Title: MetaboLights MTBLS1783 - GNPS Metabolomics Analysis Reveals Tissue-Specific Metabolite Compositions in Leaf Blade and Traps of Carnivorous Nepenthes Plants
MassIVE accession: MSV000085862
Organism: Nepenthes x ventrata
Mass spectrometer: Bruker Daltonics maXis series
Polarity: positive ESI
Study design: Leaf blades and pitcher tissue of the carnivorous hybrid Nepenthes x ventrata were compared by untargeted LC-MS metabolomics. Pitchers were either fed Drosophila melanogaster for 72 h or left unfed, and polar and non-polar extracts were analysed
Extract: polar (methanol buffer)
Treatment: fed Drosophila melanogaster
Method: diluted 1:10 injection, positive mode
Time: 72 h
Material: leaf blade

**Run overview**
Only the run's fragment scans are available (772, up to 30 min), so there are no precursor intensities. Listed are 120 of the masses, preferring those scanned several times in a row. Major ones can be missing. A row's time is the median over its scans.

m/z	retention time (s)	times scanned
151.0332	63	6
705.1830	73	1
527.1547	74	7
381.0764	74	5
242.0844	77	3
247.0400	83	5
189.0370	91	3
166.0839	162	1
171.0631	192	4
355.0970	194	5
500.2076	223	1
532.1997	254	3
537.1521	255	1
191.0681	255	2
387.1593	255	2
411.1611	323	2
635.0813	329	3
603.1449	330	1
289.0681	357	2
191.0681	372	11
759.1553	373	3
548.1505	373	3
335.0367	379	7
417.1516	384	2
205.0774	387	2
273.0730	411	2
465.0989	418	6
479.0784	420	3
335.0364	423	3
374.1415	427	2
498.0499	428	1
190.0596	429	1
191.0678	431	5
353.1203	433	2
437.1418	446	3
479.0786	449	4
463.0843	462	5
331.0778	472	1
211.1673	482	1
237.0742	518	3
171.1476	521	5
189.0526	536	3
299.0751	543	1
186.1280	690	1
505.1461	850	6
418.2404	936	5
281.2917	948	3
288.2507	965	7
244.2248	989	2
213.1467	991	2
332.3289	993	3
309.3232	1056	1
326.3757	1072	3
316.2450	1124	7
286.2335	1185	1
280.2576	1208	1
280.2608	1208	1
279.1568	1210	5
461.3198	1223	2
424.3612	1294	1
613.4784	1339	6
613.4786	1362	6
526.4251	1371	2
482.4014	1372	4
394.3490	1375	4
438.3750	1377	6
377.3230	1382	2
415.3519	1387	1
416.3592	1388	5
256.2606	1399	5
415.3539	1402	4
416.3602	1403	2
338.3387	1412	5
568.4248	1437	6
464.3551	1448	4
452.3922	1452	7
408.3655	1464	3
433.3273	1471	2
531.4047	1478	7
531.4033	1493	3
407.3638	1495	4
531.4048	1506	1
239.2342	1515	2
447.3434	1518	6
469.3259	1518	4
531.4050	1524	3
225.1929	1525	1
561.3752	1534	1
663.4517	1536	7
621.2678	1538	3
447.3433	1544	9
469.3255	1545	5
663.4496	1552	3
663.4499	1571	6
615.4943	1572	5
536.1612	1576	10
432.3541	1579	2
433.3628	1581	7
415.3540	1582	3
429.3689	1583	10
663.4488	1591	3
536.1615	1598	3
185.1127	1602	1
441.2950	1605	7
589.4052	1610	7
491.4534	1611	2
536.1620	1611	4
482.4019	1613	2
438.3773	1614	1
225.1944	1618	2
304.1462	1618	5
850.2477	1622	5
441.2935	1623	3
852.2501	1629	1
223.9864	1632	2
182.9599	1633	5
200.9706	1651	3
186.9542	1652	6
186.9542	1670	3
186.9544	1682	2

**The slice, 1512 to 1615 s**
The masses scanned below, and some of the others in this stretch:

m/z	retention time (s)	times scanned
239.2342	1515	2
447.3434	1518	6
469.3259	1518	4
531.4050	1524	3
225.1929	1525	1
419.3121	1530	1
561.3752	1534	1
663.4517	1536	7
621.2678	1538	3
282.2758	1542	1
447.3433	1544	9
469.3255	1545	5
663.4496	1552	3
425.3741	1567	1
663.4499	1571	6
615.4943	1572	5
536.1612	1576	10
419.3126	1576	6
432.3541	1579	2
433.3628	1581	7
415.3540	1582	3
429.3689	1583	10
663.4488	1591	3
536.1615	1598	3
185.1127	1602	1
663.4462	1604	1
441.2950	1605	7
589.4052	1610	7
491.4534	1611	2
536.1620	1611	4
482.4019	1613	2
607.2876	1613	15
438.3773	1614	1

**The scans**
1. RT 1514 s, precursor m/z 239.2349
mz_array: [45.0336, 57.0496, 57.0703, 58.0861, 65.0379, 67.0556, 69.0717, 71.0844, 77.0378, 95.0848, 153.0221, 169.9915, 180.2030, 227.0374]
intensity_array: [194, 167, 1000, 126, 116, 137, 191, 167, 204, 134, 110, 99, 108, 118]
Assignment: Ion C16H31O+, likely [M+H]+ of C16H30O; structure open. Confidence 0.79.
Peak assignments:
- 45.0336 = C2H5O+ loss of C14H26
- 57.0703 = C4H9+ loss of C12H22O
- 65.0379 = C5H5+
- 71.0844 = C5H11+ loss of C11H20O
- 95.0848 = C7H11+ loss of C9H20O

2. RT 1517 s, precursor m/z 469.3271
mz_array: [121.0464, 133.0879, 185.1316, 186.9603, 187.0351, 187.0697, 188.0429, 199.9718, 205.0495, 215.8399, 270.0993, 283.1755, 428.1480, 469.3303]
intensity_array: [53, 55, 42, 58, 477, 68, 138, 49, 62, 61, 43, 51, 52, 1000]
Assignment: Ion formula probably C30H45O4+. This scan alone may not settle the call.

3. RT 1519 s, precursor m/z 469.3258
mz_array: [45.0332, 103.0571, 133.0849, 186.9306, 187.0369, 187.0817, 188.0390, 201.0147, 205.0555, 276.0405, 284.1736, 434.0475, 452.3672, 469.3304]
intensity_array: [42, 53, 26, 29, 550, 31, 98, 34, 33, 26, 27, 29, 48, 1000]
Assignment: Ion formula probably C30H45O4+. This scan alone may not settle the call.

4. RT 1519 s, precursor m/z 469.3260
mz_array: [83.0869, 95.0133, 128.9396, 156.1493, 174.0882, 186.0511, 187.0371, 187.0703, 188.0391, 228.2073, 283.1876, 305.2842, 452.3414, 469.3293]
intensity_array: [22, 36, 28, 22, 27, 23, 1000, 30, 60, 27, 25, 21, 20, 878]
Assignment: Ion formula probably C30H45O4+. This scan alone may not settle the call. Much of the strong signal is not assigned to this ion.

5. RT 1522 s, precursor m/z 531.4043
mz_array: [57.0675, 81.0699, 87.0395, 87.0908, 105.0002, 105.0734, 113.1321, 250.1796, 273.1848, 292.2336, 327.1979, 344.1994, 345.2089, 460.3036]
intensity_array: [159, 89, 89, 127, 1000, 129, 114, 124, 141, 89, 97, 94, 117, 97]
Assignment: Likely Didodecyl 3,3'-sulphinylbispropionate, CCCCCCCCCCCCOC(=O)CC[S+]([O-])CCC(=O)OCCCCCCCCCCCC or a close isomer (C30H58O5S, [M+H]+). Confidence 0.70.
Peak assignments:
- 81.0699 = C6H9+
- 105.0002 = C3H5O2S+
- 105.0734 = C5H13S+
- 113.1321 = C8H17+
- 273.1848 = C18H25O2+
- 345.2089 = C18H33O4S+ loss of C12H26O

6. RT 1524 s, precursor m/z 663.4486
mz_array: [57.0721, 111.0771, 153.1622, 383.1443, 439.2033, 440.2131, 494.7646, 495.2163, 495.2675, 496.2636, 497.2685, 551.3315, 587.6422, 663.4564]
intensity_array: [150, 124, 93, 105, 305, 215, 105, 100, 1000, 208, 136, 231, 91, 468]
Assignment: [M+H]+ of C42H63O4P, probably Tris(2,4-di-tert-butylphenyl)phosphate, CC(C)(C)c1ccc(OP(=O)(Oc2ccc(C(C)(C)C)cc2C(C)(C)C)Oc2ccc(C(C)(C)C)cc2C(C)(C)C)c(C(C)(C)C)c1. Confidence 0.77.
Peak assignments:
- 153.1622 = C11H21+
- 439.2033 = C26H32O4P+
- 440.2131 = C26H33O4P+•
- 495.2675 = C30H40O4P+ loss of C12H24
- 551.3315 = C34H48O4P+ loss of C8H16
- 663.4564 = C42H64O4P+ precursor
Candidates for C42H63O4P [M+H]+, with the chance of each:
- Tris(2,4-di-tert-butylphenyl)phosphate, CC(C)(C)c1ccc(OP(=O)(Oc2ccc(C(C)(C)C)cc2C(C)(C)C)Oc2ccc(C(C)(C)C)cc2C(C)(C)C)c(C(C)(C)C)c1: 0.77
- not listed: 0.23

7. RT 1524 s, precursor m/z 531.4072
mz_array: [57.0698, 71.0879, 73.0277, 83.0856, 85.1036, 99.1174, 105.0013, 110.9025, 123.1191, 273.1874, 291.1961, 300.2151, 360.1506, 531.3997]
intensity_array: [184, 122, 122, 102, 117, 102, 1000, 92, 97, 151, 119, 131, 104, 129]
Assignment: Likely CCCCCCCCCCCCOC(=O)CCSCCC(=O)OCCCCCCC(O)CCCCC or a close isomer (C30H58O5S, [M+H]+). Confidence 0.82.
Peak assignments:
- 57.0698 = C4H9+
- 73.0277 = C3H5O2+
- 83.0856 = C6H11+
- 99.1174 = C7H15+
- 105.0013 = C3H5O2S+
- 273.1874 = C15H29O2S+

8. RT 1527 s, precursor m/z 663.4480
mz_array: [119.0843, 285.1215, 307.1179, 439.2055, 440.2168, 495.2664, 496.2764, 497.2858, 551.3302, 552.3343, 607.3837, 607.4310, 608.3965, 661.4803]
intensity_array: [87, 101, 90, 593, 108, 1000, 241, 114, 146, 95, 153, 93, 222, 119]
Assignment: Ion formula probably C42H64O4P+. This scan alone may not settle the call. Confidence 0.83.
Peak assignments:
- 119.0843 = C9H11+
- 439.2055 = C26H32O4P+
- 495.2664 = C30H40O4P+ loss of C12H24
- 496.2764 = C30H41O4P+•
- 551.3302 = C34H48O4P+ loss of C8H16
- 607.4310 = C39H60O3P+ loss of C3H4O
- 608.3965 = C38H57O4P+•
Candidates for C42H63O4P [M+H]+, with the chance of each:
- Tris(2,4-di-tert-butylphenyl)phosphate, CC(C)(C)c1ccc(OP(=O)(Oc2ccc(C(C)(C)C)cc2C(C)(C)C)Oc2ccc(C(C)(C)C)cc2C(C)(C)C)c(C(C)(C)C)c1: 0.27
- tris(2,3-ditert-butylphenyl) phosphate, CC(C)(C)c1cccc(OP(=O)(Oc2cccc(C(C)(C)C)c2C(C)(C)C)Oc2cccc(C(C)(C)C)c2C(C)(C)C)c1C(C)(C)C: 0.04
- tris(2,6-ditert-butylphenyl) phosphate, CC(C)(C)c1cccc(C(C)(C)C)c1OP(=O)(Oc1c(C(C)(C)C)cccc1C(C)(C)C)Oc1c(C(C)(C)C)cccc1C(C)(C)C: 0.03
- not listed: 0.66

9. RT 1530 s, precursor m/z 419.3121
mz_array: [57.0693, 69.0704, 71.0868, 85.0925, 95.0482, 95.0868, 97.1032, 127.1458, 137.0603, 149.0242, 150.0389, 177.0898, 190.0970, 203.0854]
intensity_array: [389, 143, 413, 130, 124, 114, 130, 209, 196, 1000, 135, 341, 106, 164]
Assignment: Ion formula probably C26H43O4+. Confidence 0.89.
Peak assignments:
- 57.0693 = C4H9+
- 69.0704 = C5H9+
- 95.0482 = C6H7O+
- 137.0603 = C8H9O2+
- 149.0242 = C8H5O3+
- 177.0898 = C11H13O2+
- 190.0970 = C12H14O2+•
Candidates for C26H42O4 [M+H]+, with the chance of each:
- Diisononyl phthalate, CC(C)CCCCCCOC(=O)c1ccccc1C(=O)OCCCCCCC(C)C: 0.07
- Bis(3,5,5-trimethylhexyl) phthalate, CC(CCOC(=O)c1ccccc1C(=O)OCCC(C)CC(C)(C)C)CC(C)(C)C: 0.03
- not listed: 0.90

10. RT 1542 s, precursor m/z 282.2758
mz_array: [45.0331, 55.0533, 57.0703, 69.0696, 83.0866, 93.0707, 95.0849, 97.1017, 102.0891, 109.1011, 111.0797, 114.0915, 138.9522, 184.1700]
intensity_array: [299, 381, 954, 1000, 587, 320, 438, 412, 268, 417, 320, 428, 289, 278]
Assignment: Ion formula probably C18H36NO+. This scan alone may not settle the call. Confidence 0.79.
Peak assignments:
- 45.0331 = C2H5O+
- 55.0533 = C4H7+
- 57.0703 = C4H9+
- 69.0696 = C5H9+
- 83.0866 = C6H11+ loss of C12H25NO
- 93.0707 = C7H9+
- 95.0849 = C7H11+ loss of C11H25NO
- 97.1017 = C7H13+ loss of C11H23NO
- 109.1011 = C8H13+ loss of C10H23NO
- 111.0797 = C7H11O+ loss of C11H25N
- 114.0915 = C6H12NO+ loss of C12H24
- 184.1700 = C11H22NO+ loss of C7H14

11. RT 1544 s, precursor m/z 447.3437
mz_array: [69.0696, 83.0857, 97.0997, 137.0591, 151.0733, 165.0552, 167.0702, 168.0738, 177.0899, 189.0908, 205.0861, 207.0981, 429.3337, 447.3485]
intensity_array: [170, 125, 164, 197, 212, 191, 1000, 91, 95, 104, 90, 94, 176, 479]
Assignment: Composition C28H47O4+; not identified further. Confidence 0.91.
Peak assignments:
- 69.0696 = C5H9+
- 83.0857 = C6H11+
- 97.0997 = C7H13+
- 137.0591 = C8H9O2+
- 165.0552 = C9H9O3+
- 167.0702 = C9H11O3+
- 177.0899 = C11H13O2+
- 189.0908 = C12H13O2+
- 205.0861 = C12H13O3+
- 429.3337 = C28H45O3+ loss of H2O
- 447.3485 = C28H47O4+ precursor

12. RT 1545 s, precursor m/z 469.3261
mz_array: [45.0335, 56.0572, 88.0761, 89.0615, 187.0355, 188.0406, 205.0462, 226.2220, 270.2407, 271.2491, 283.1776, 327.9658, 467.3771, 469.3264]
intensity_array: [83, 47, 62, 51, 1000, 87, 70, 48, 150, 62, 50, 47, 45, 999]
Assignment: Composition C28H46NaO4+; not identified further. This ion alone may not settle the call. Confidence 0.96.
Peak assignments:
- 45.0335 = C2H5O+
- 187.0355 = C9H8NaO3+
- 205.0462 = C9H10NaO4+
- 469.3264 = C28H46NaO4+ precursor

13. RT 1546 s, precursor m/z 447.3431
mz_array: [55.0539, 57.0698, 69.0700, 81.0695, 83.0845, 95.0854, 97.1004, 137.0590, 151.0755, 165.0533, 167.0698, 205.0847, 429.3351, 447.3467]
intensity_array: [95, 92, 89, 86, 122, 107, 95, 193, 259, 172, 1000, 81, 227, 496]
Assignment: Composition C28H47O4+; not identified further. Confidence 0.91.
Peak assignments:
- 55.0539 = C4H7+
- 57.0698 = C4H9+
- 69.0700 = C5H9+
- 81.0695 = C6H9+
- 83.0845 = C6H11+
- 95.0854 = C7H11+
- 97.1004 = C7H13+
- 137.0590 = C8H9O2+
- 151.0755 = C9H11O2+
- 165.0533 = C9H9O3+
- 167.0698 = C9H11O3+
- 205.0847 = C12H13O3+
- 429.3351 = C28H45O3+ loss of H2O
- 447.3467 = C28H47O4+ precursor

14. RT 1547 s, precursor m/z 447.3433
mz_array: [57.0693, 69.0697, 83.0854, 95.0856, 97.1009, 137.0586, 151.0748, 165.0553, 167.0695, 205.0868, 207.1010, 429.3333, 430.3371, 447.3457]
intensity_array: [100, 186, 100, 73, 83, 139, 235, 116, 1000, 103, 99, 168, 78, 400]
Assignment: Composition C28H47O4+; not identified further. Confidence 0.91.
Peak assignments:
- 57.0693 = C4H9+
- 69.0697 = C5H9+
- 83.0854 = C6H11+
- 95.0856 = C7H11+
- 97.1009 = C7H13+
- 137.0586 = C8H9O2+
- 151.0748 = C9H11O2+
- 165.0553 = C9H9O3+
- 167.0695 = C9H11O3+
- 205.0868 = C12H13O3+
- 207.1010 = C12H15O3+
- 429.3333 = C28H45O3+ loss of H2O
- 447.3457 = C28H47O4+ precursor

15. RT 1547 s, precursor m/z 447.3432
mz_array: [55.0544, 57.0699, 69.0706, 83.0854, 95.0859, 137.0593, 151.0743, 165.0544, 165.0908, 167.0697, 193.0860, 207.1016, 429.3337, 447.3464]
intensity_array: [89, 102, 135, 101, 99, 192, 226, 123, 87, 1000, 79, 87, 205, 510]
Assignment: Composition C28H47O4+; not identified further. Confidence 0.91.
Peak assignments:
- 55.0544 = C4H7+
- 57.0699 = C4H9+
- 69.0706 = C5H9+
- 83.0854 = C6H11+
- 95.0859 = C7H11+
- 137.0593 = C8H9O2+
- 151.0743 = C9H11O2+
- 165.0544 = C9H9O3+
- 165.0908 = C10H13O2+
- 167.0697 = C9H11O3+
- 193.0860 = C11H13O3+
- 207.1016 = C12H15O3+
- 429.3337 = C28H45O3+ loss of H2O
- 447.3464 = C28H47O4+ precursor

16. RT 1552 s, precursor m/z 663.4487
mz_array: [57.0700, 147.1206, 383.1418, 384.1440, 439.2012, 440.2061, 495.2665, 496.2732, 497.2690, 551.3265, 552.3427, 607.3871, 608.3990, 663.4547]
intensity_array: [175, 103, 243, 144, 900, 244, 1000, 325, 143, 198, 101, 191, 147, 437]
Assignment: C42H63O4P, [M+H]+: Tris(2,4-di-tert-butylphenyl)phosphate or an isomer (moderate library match). CC(C)(C)c1ccc(OP(=O)(Oc2ccc(C(C)(C)C)cc2C(C)(C)C)Oc2ccc(C(C)(C)C)cc2C(C)(C)C)c(C(C)(C)C)c1.
Peak assignments:
- 383.1418 = C22H24O4P+
- 439.2012 = C26H32O4P+
- 495.2665 = C30H40O4P+ loss of C12H24
- 496.2732 = C30H41O4P+•
- 551.3265 = C34H48O4P+ loss of C8H16
- 607.3871 = C38H56O4P+ loss of C4H8
- 608.3990 = C38H57O4P+•
- 663.4547 = C42H64O4P+ precursor

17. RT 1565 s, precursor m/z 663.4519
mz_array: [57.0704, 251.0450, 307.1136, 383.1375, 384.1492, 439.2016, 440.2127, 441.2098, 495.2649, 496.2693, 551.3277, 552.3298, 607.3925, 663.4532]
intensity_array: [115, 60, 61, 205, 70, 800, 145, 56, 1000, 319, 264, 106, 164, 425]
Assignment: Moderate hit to Tris(2,4-di-tert-butylphenyl)phosphate, CC(C)(C)c1ccc(OP(=O)(Oc2ccc(C(C)(C)C)cc2C(C)(C)C)Oc2ccc(C(C)(C)C)cc2C(C)(C)C)c(C(C)(C)C)c1; C42H63O4P as [M+H]+. The formula is firmer than the structure.
Peak assignments:
- 383.1375 = C22H24O4P+
- 439.2016 = C26H32O4P+
- 440.2127 = C26H33O4P+•
- 495.2649 = C30H40O4P+ loss of C12H24
- 551.3277 = C34H48O4P+ loss of C8H16
- 607.3925 = C38H56O4P+ loss of C4H8
- 663.4532 = C42H64O4P+ precursor

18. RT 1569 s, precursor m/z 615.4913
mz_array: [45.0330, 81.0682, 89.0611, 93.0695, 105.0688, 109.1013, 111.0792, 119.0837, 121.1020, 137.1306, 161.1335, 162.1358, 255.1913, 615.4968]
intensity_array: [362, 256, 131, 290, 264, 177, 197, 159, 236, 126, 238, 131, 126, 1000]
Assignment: Ion formula probably C39H67O5+. This scan alone may not settle the call.

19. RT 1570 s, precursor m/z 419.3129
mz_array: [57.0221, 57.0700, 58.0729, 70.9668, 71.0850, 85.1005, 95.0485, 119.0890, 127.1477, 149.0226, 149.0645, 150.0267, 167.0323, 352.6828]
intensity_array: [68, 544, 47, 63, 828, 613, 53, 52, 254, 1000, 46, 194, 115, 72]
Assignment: Formula C26H42O4, ion [M+H]+. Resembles Bis(3,5,5-trimethylhexyl) phthalate (CC(CCOC(=O)c1ccccc1C(=O)OCCC(C)CC(C)(C)C)CC(C)(C)C) but not peak for peak; possibly an isomer.
Peak assignments:
- 57.0700 = C4H9+
- 71.0850 = C5H11+
- 85.1005 = C6H13+
- 127.1477 = C9H19+
- 149.0226 = C8H5O3+
- 167.0323 = C8H7O4+

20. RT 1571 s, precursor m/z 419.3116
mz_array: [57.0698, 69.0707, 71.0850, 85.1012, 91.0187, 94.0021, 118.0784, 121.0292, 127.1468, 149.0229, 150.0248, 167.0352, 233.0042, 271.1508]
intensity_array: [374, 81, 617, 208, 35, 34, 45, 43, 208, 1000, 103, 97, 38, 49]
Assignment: Level 4: C26H42O4 | [M+H]+.
Peak assignments:
- 57.0698 = C4H9+
- 69.0707 = C5H9+
- 71.0850 = C5H11+
- 85.1012 = C6H13+
- 121.0292 = C7H5O2+
- 127.1468 = C9H19+
- 149.0229 = C8H5O3+

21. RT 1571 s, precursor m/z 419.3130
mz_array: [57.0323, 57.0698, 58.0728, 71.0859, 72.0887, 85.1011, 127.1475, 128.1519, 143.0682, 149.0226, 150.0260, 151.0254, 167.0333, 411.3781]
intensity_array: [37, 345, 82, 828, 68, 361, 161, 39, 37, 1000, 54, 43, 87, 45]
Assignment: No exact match. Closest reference: a known compound, CC(CC(=O)OCC=CCO)C1CCC2C3CCC4CC(O)CCC4(C)C3CCC12C ([M+H]+ 433.3312), shifted by -14.0157 (-CH2). (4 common, 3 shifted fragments) So [M+H]+ of C26H42O4. The scaffold is a hypothesis.
Peak assignments:
- 57.0698 = C4H9+
- 71.0859 = C5H11+
- 85.1011 = C6H13+
- 127.1475 = C9H19+
- 149.0226 = C8H5O3+
- 167.0333 = C8H7O4+

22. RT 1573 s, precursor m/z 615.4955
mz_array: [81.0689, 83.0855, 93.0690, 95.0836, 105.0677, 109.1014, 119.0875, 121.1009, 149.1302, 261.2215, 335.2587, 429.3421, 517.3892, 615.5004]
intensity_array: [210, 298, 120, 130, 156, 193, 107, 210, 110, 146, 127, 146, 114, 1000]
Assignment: Composition C39H67O5+; not identified further. Confidence 0.92.
Peak assignments:
- 81.0689 = C6H9+
- 83.0855 = C6H11+
- 93.0690 = C7H9+
- 109.1014 = C8H13+
- 121.1009 = C9H13+
- 261.2215 = C18H29O+
- 335.2587 = C21H35O3+
- 517.3892 = C32H53O5+ loss of C7H14
- 615.5004 = C39H67O5+ precursor

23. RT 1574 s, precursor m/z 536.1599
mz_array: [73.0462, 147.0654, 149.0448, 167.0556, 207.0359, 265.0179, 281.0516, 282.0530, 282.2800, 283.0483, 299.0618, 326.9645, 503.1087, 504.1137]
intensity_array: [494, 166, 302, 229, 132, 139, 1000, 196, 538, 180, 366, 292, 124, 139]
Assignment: Unassigned.

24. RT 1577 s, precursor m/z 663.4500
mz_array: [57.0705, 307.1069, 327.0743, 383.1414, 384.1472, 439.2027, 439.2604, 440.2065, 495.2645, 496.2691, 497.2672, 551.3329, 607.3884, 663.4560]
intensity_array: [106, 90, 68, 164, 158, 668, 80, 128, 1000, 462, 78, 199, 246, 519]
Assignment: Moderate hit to Tris(2,4-di-tert-butylphenyl)phosphate, CC(C)(C)c1ccc(OP(=O)(Oc2ccc(C(C)(C)C)cc2C(C)(C)C)Oc2ccc(C(C)(C)C)cc2C(C)(C)C)c(C(C)(C)C)c1; C42H63O4P as [M+H]+. The formula is firmer than the structure.
Peak assignments:
- 383.1414 = C22H24O4P+
- 384.1472 = C22H25O4P+•
- 439.2027 = C26H32O4P+
- 495.2645 = C30H40O4P+ loss of C12H24
- 607.3884 = C38H56O4P+ loss of C4H8
- 663.4560 = C42H64O4P+ precursor

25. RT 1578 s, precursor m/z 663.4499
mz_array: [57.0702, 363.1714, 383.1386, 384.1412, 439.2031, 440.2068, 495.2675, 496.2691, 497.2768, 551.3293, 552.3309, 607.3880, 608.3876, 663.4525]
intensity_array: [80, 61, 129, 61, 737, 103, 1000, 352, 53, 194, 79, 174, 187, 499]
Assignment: Formula C42H63O4P, ion [M+H]+. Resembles Tris(2,4-di-tert-butylphenyl)phosphate (CC(C)(C)c1ccc(OP(=O)(Oc2ccc(C(C)(C)C)cc2C(C)(C)C)Oc2ccc(C(C)(C)C)cc2C(C)(C)C)c(C(C)(C)C)c1) but not peak for peak; possibly an isomer.
Peak assignments:
- 383.1386 = C22H24O4P+
- 439.2031 = C26H32O4P+
- 495.2675 = C30H40O4P+ loss of C12H24
- 497.2768 = C30H42O4P+ loss of C12H22
- 551.3293 = C34H48O4P+ loss of C8H16
- 607.3880 = C38H56O4P+ loss of C4H8
- 663.4525 = C42H64O4P+ precursor

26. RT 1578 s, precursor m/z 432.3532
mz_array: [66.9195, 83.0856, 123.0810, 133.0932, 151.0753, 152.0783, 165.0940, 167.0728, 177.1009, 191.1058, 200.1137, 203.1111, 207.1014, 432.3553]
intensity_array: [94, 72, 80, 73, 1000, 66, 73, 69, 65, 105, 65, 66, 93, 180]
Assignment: Fragments with one fitting formula: 123.0810 C8H11O+, 83.0856 C6H11+.

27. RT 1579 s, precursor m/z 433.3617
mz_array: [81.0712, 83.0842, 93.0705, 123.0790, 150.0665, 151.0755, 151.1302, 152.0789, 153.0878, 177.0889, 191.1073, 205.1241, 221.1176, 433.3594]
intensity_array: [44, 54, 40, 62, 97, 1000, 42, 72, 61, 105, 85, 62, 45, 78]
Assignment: Fragments with one fitting formula: 83.0842 C6H11+. Candidate ion formulas, none certain: C23H49N2O5+, score 0.11.

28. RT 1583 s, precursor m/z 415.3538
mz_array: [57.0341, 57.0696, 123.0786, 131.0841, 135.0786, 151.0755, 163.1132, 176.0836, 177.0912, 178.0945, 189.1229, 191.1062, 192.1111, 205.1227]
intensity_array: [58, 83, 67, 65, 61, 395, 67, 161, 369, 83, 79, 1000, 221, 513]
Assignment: Ion formula probably C28H47O2+. Confidence 0.55.
Peak assignments:
- 57.0341 = C3H5O+
- 57.0696 = C4H9+
- 131.0841 = C10H11+
- 151.0755 = C9H11O2+
- 176.0836 = C11H12O2+•
- 177.0912 = C11H13O2+
- 191.1062 = C12H15O2+
- 205.1227 = C13H17O2+
Candidates for C28H46O2 [M+H]+, with the chance of each:
- CC(=CCC1=CC(=O)C(C)=C(C)C1=O)CCCC(C)CCCC(C)CCCC(C)C: 0.15
- CC(C)=CCCC(C)CCCC(C)CCCC1(C)CCc2cc(O)c(C)c(C)c2O1: 0.08
- not listed: 0.77

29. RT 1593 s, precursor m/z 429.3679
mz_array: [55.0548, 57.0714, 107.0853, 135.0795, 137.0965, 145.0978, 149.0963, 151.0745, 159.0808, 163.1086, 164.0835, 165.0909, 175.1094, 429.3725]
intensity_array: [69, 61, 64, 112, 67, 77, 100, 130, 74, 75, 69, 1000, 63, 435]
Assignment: Ion formula probably C29H49O2+. Confidence 0.85. Likely class: Prenol lipids. This scan alone may not settle the call.
Peak assignments:
- 55.0548 = C4H7+
- 107.0853 = C8H11+
- 135.0795 = C9H11O+
- 137.0965 = C9H13O+
- 149.0963 = C10H13O+
- 151.0745 = C9H11O2+
- 159.0808 = C11H11O+
- 165.0909 = C10H13O2+
- 429.3725 = C29H49O2+ precursor
Candidates, with the chance of each:
- Cc1c(C)c2c(c(C)c1O)CCC(C)(C=CCC(C)CCCC(C)CCCC(C)C)O2 as [M+H]+: 0.25
- Cc1c(C)c2c(c(C)c1O)CCC(C)(CCCC(C)CCCC(C)CCCC(C)(C)O)O2 as [M+H-H2O]+: 0.03
- not listed: 0.72

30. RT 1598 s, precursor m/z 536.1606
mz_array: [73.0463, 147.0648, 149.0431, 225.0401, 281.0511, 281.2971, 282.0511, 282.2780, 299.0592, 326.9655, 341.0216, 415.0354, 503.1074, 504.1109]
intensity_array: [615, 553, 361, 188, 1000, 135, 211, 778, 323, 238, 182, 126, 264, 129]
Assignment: Unassigned.

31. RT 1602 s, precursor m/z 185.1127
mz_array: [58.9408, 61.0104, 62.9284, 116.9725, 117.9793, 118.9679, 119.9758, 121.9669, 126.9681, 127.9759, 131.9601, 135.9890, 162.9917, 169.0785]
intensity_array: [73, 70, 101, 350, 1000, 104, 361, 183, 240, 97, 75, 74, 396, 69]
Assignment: No confident match or formula.

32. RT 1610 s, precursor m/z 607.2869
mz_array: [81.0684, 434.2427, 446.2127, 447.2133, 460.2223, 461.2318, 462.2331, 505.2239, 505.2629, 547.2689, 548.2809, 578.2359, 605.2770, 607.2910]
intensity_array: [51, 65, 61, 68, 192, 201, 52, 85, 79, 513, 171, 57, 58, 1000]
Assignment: Ion formula probably C36H39N4O5+. This scan alone may not settle the call. Confidence 0.76.
Peak assignments:
- 434.2427 = C26H32N3O3+ loss of C10H7NO2
- 446.2127 = C31H28NO2+ loss of C5H11N3O3
- 460.2223 = C27H30N3O4+ loss of C9H9NO
- 505.2239 = C31H29N4O3+ loss of C5H10O2
- 505.2629 = C34H35NO3+•
- 547.2689 = C34H35N4O3+ loss of C2H4O2
- 607.2910 = C36H39N4O5+ precursor
Candidates for C36H38N4O5 [M+H]+, with the chance of each:
- C=Cc1c(C)c2cc3nc(c4c5[nH]c(cc6nc(cc1[nH]2)C(C)=C6CC)c(C)c5=C(O)C4C(=O)OC)C(CCC(=O)OC)C=3C: 0.15
- C=CC1=C(C)c2cc3nc(c4c5[nH]c(cc6[nH]c(cc1n2)c(C)c6CC)c(C)c5C(=O)OC(=O)C4)C(CCCOC(C)=O)C3C: 0.04
- C=CC1=C(C)c2cc3[nH]c(cc4c(CCC(=O)O)c(C)c(cc5nc(cc1n2)C(C)=C5C=C)n4CCO)c(CCC(=O)O)c3C: 0.03
- not listed: 0.78

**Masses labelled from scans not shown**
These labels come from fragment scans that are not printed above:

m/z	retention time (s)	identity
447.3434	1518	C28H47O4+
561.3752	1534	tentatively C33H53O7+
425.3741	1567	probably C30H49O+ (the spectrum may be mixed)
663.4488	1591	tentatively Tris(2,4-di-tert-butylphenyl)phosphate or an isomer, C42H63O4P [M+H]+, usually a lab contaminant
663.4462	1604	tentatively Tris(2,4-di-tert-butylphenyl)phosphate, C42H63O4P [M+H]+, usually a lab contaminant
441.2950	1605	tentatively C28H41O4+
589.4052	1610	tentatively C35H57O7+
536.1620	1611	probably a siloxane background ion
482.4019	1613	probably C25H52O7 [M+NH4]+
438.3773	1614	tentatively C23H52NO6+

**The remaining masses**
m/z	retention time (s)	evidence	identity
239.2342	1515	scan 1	probably C16H30O [M+H]+
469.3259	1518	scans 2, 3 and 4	tentatively C30H45O4+
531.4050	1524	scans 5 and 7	likely Didodecyl 3,3'-sulphinylbispropionate or an isomer, C30H58O5S [M+H]+, usually a lab contaminant
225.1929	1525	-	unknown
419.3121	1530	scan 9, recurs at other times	tentatively C26H43O4+ (perhaps background, or a peak's tail)
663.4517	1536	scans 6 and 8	likely Tris(2,4-di-tert-butylphenyl)phosphate, C42H63O4P [M+H]+, usually a lab contaminant
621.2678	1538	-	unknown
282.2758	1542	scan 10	tentatively C18H36NO+
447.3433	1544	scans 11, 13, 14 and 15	C28H47O4+
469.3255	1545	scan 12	probably C28H46NaO4+
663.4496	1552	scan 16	tentatively Tris(2,4-di-tert-butylphenyl)phosphate or an isomer, C42H63O4P [M+H]+, usually a lab contaminant
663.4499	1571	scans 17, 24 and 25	tentatively Tris(2,4-di-tert-butylphenyl)phosphate or an isomer, C42H63O4P [M+H]+, usually a lab contaminant
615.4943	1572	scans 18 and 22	tentatively C39H67O5+
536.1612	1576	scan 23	unknown
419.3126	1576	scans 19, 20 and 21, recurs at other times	tentatively Bis(3,5,5-trimethylhexyl) phthalate or an isomer, C26H42O4 [M+H]+, usually a lab contaminant (perhaps background, or a peak's tail)
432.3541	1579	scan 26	unknown
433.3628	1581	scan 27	unknown
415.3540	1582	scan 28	tentatively C28H47O2+
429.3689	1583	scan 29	tentatively C29H49O2+
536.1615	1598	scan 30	unknown
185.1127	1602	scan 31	unknown
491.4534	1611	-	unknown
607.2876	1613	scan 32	tentatively C36H39N4O5+